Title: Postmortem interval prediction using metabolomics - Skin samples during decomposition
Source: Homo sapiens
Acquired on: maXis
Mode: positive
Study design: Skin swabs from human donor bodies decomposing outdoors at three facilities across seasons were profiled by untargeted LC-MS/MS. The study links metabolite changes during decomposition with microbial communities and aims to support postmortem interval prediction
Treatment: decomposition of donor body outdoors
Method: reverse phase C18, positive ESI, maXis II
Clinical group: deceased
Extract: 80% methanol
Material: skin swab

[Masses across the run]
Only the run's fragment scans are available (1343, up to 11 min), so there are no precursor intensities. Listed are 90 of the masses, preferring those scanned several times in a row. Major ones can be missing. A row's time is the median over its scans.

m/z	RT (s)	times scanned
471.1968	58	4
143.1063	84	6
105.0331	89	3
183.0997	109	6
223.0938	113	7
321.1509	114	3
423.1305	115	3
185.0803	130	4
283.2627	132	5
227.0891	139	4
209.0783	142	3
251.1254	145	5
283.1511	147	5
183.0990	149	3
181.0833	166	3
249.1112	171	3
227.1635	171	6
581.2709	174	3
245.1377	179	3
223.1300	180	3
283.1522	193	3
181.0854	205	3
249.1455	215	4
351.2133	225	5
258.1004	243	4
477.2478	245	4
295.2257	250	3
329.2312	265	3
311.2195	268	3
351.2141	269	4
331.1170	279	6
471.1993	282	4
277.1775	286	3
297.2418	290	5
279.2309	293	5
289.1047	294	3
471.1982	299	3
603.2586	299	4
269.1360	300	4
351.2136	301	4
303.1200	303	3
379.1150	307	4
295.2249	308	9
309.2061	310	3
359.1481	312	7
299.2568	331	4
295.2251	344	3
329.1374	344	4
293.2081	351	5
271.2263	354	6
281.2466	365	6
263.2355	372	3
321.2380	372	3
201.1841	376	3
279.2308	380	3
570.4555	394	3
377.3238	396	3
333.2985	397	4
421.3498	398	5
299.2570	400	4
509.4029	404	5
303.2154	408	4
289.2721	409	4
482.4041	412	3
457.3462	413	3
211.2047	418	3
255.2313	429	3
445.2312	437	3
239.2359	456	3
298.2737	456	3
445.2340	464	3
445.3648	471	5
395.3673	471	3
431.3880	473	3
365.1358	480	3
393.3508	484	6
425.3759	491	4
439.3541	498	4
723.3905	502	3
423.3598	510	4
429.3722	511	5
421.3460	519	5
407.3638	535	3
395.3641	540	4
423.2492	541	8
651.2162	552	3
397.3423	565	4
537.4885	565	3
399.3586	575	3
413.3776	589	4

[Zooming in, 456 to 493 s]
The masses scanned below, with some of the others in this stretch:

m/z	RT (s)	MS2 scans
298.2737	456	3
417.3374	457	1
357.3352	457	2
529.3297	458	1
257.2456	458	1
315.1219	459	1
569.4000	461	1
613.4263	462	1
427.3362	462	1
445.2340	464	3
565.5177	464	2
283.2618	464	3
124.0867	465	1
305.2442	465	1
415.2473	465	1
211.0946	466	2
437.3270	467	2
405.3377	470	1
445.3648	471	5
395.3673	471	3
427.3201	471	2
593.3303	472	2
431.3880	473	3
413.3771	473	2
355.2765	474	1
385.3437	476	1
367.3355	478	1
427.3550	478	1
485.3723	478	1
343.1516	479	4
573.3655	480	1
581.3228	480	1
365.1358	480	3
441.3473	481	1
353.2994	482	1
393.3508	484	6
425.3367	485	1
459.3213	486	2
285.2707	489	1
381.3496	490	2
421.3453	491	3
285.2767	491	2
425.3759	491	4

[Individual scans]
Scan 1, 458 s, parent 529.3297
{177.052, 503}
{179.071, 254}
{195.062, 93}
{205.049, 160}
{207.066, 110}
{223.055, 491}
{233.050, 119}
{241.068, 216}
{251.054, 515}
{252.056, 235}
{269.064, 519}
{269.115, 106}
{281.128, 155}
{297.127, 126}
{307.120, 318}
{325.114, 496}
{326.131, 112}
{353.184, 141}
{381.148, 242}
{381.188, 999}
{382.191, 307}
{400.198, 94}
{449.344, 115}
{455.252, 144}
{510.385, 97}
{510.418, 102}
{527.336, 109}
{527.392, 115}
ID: Best ion formula, uncertain: C28H49O9+. A better scan would help confirm this. Much of the strong signal is not assigned to this ion.

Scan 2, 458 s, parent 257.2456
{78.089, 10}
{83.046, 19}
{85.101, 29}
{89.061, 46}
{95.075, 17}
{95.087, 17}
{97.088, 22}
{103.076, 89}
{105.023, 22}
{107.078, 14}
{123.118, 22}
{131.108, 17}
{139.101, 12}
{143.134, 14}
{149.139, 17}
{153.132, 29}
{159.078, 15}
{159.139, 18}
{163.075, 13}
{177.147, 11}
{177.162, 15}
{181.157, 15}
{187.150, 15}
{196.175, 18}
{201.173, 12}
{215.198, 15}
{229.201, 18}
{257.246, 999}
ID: Likely formula C16H32O2 ([M+H]+, ion C16H33O2+).

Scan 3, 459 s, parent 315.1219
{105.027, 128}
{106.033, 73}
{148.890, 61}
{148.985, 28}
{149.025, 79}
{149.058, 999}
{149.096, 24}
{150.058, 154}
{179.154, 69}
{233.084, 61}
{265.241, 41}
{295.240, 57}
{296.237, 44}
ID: Composition C18H19O5+; not identified further. A better scan would help confirm this. Much of the strong signal is not assigned to this ion.

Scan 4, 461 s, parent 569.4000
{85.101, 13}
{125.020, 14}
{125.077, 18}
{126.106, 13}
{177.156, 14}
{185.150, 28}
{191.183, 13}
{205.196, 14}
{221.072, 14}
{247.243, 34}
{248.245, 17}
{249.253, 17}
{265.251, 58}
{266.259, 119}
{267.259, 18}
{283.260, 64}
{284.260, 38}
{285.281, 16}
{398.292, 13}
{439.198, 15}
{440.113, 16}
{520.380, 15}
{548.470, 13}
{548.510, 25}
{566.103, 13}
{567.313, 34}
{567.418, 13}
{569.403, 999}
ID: Best ion formula, uncertain: C30H58NaO8+. This ion alone may not settle the call.

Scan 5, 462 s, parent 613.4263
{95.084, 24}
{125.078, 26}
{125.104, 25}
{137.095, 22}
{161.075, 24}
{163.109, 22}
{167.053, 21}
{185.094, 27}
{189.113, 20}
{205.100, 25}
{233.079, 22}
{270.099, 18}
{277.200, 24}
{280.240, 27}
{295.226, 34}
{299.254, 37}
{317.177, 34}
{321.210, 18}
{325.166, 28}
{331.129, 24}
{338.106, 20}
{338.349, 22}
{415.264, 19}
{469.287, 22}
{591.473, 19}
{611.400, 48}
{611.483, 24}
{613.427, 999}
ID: Likely formula C32H62O9 ([M+Na]+, ion C32H62NaO9+). This ion alone may not settle the call.
Assigned peaks:
163.109 = C9H16NaO+
167.053 = C5H11O6+
189.113 = C9H17O4+
277.200 = C14H29O5+
317.177 = C19H25O4+
415.264 = C20H40NaO7+ (C12H22O2 lost)
613.427 = precursor

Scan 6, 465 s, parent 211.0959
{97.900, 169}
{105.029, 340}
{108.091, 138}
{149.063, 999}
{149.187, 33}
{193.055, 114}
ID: Best ion formula, uncertain: C11H15O4+. Much of the strong signal is not assigned to this ion.

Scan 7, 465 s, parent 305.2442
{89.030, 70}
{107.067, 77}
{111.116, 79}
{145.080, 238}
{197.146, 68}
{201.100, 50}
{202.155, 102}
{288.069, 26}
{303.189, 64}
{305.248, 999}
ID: Composition C18H34NaO2+; not identified further. This ion alone may not settle the call.

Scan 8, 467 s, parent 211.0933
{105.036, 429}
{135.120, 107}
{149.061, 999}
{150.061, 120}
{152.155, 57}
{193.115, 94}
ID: Likely 2-(2-Hydroxyethoxy)ethyl benzoate, O=C(OCCOCCO)c1ccccc1 (C11H14O4, [M+H]+). Likely class: Benzene and substituted derivatives. A better scan would help confirm this.
Possible structures for C11H14O4 [M+H]+ (probability):
2-(2-Hydroxyethoxy)ethyl benzoate, O=C(OCCOCCO)c1ccccc1: 0.73
none of these: 0.27
Assigned peaks:
149.061 = C9H9O2+ (C2H6O2 lost)

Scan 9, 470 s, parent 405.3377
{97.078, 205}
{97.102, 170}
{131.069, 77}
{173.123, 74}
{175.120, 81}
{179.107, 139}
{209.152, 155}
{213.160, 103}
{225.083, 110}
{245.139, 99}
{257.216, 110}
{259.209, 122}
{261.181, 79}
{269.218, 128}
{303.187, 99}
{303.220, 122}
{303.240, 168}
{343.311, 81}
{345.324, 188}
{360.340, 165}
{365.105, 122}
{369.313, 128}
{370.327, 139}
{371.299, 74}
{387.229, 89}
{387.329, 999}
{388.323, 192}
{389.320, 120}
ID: Best ion formula, uncertain: C26H45O3+.
Possible structures for C26H44O3 [M+H]+ (probability):
CC(C)CCCC(C)C1CCC2C3CCC(=O)C(C)(CCC(=O)O)C3CCC12C: 0.38
CCOC(=O)CCC(C)C1CCC2C3CCC4CC(O)CCC4(C)C3CCC12C: 0.04
none of these: 0.58
Assigned peaks:
97.102 = C7H13+
131.069 = C6H11O3+
179.107 = C11H15O2+
209.152 = C13H21O2+ (C13H24O lost)
259.209 = C18H27O+ (C8H18O2 lost)
369.313 = C26H41O+ (2 H2O lost)
387.329 = C26H43O2+ (H2O lost)

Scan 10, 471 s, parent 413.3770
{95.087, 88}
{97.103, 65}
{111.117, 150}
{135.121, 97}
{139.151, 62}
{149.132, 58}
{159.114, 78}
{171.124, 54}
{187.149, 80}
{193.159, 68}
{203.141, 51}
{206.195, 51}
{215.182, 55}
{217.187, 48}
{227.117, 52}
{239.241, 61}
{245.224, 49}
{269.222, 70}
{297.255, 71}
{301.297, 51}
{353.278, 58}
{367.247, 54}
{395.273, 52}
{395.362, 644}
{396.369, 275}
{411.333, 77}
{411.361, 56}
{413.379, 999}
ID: Composition C29H49O+; not identified further. A better scan would help confirm this.

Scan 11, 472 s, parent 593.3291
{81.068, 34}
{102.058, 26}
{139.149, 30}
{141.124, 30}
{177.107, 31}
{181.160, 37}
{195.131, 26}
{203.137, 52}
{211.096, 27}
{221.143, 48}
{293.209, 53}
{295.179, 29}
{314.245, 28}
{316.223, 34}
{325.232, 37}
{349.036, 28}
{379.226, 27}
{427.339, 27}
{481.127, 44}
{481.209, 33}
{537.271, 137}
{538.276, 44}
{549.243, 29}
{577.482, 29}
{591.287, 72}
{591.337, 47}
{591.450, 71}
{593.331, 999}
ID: Mass differences fit C4H8 to 537.271. By mass alone: 139.149 C10H19+.

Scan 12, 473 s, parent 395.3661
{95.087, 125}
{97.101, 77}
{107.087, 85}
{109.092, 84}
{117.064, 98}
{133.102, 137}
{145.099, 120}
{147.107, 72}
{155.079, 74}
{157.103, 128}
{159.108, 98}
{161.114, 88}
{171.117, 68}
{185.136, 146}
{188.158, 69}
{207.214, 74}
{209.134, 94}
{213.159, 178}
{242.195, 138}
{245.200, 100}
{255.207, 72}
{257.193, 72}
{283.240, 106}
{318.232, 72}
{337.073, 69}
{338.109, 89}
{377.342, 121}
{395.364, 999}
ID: Best ion formula, uncertain: C29H47+. A better scan would help confirm this.

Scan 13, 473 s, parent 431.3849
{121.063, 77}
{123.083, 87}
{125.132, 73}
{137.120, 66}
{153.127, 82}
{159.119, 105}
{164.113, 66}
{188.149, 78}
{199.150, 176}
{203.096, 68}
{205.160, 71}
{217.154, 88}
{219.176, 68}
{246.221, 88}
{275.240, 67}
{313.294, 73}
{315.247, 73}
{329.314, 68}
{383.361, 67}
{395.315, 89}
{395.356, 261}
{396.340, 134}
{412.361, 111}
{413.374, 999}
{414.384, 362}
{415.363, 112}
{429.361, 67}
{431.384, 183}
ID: Composition C29H51O2+; not identified further. A better scan would help confirm this.
Assigned peaks:
121.063 = C8H9O+
125.132 = C9H17+
153.127 = C10H17O+
199.150 = C15H19+
205.160 = C14H21O+
219.176 = C15H23O+
275.240 = C19H31O+ (C10H20O lost)
413.374 = C29H49O+ (H2O lost)
431.384 = precursor

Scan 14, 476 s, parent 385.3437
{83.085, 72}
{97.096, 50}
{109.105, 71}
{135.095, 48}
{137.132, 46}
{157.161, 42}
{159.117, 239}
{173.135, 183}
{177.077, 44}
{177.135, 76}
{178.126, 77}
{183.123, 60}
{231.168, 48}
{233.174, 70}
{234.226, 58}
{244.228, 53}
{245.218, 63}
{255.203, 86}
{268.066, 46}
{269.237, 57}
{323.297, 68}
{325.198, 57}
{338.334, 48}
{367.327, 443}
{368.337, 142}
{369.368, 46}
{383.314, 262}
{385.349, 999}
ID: Best ion formula, uncertain: C27H45O+. A better scan would help confirm this.

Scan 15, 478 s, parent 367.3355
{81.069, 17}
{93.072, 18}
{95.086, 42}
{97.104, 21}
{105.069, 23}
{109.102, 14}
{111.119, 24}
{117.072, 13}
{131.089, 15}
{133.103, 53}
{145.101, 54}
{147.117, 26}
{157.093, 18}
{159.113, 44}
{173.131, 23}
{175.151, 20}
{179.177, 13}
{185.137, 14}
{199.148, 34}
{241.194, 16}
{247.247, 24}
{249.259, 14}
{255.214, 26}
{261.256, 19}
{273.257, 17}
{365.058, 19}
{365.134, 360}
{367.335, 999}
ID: Best ion formula, uncertain: C27H43+. A better scan would help confirm this.

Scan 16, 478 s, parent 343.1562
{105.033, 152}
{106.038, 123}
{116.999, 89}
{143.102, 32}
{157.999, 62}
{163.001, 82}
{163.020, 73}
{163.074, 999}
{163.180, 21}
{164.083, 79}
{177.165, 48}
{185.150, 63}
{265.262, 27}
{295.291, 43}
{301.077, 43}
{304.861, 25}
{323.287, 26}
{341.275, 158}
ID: [M+H]+ of C20H22O5; best candidate, uncertain: Di(propylene glycol) dibenzoate, CC(COCC(C)OC(=O)c1ccccc1)OC(=O)c1ccccc1.
Possible structures for C20H22O5 [M+H]+ (probability):
Di(propylene glycol) dibenzoate, CC(COCC(C)OC(=O)c1ccccc1)OC(=O)c1ccccc1: 0.57
none of these: 0.43
Assigned peaks:
105.033 = C7H5O+
163.074 = C10H11O2+ (C10H12O3 lost)

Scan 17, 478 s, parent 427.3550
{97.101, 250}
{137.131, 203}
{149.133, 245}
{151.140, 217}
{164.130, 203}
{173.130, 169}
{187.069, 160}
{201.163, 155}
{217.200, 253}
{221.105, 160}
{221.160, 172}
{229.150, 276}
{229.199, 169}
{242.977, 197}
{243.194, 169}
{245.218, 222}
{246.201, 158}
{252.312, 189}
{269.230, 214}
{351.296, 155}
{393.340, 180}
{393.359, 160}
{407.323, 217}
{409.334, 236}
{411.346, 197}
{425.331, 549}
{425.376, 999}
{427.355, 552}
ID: Best ion formula, uncertain: C29H47O2+. A better scan would help confirm this. Much of the strong signal is not assigned to this ion.

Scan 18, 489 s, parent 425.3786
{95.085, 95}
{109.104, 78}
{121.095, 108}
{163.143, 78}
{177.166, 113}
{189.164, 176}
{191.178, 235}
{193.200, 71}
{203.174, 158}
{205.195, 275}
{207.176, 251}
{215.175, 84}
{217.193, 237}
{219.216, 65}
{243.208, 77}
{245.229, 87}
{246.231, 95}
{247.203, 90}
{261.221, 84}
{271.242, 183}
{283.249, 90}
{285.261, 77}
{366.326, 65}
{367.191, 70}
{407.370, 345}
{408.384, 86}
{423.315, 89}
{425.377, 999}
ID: Composition C30H49O+; not identified further.
Possible structures for C30H52O3 [M+H-2H2O]+ (probability):
Protopanaxadiol, CC(C)=CCCC(C)(O)C1CCC2(C)C1C(O)CC1C3(C)CCC(O)C(C)(C)C3CCC12C: 0.24
none of these: 0.76
Assigned peaks:
95.085 = C7H11+
177.166 = C13H21+
189.164 = C14H21+
191.178 = C14H23+
205.195 = C15H25+
207.176 = C14H23O+
217.193 = C16H25+
243.208 = C18H27+ (C12H22O lost)
245.229 = C18H29+ (C12H20O lost)
247.203 = C17H27O+ (C13H22 lost)
261.221 = C18H29O+ (C12H20 lost)
271.242 = C20H31+ (C10H18O lost)
285.261 = C21H33+ (C9H16O lost)
407.370 = C30H47+ (H2O lost)
425.377 = precursor

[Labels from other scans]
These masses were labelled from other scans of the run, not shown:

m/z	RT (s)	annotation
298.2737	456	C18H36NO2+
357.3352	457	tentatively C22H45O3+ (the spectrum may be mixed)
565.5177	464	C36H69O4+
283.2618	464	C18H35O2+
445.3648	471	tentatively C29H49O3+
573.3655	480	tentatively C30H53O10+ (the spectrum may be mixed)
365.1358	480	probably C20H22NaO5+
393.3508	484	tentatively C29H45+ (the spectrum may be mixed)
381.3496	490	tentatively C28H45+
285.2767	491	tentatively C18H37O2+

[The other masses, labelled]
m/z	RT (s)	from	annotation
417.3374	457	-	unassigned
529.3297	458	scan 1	tentatively C28H49O9+ (the spectrum may be mixed)
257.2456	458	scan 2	probably C16H32O2 [M+H]+
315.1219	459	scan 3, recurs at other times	probably C18H19O5+ (the spectrum may be mixed) (perhaps background, or a peak's tail)
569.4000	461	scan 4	tentatively C30H58NaO8+
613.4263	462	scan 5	probably C32H62O9 [M+Na]+
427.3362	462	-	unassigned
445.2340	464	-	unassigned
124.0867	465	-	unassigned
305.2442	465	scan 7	probably C18H34NaO2+
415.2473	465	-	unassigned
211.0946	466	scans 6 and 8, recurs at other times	likely 2-(2-Hydroxyethoxy)ethyl benzoate, C11H14O4 [M+H]+, usually a lab contaminant (perhaps background, or a peak's tail)
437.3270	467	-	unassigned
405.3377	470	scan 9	tentatively C26H45O3+
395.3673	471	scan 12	tentatively C29H47+
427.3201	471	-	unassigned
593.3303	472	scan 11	unassigned
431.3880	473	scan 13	probably C29H51O2+
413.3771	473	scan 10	probably C29H49O+
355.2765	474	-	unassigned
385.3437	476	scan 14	tentatively C27H45O+
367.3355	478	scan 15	tentatively C27H43+
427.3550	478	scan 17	tentatively C29H47O2+ (the spectrum may be mixed)
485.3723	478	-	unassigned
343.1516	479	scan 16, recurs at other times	tentatively Di(propylene glycol) dibenzoate, C20H22O5 [M+H]+, usually a lab contaminant (perhaps background, or a peak's tail)
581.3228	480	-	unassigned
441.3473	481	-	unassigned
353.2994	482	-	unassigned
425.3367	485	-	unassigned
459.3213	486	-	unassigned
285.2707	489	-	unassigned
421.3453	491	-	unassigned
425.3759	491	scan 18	C30H49O+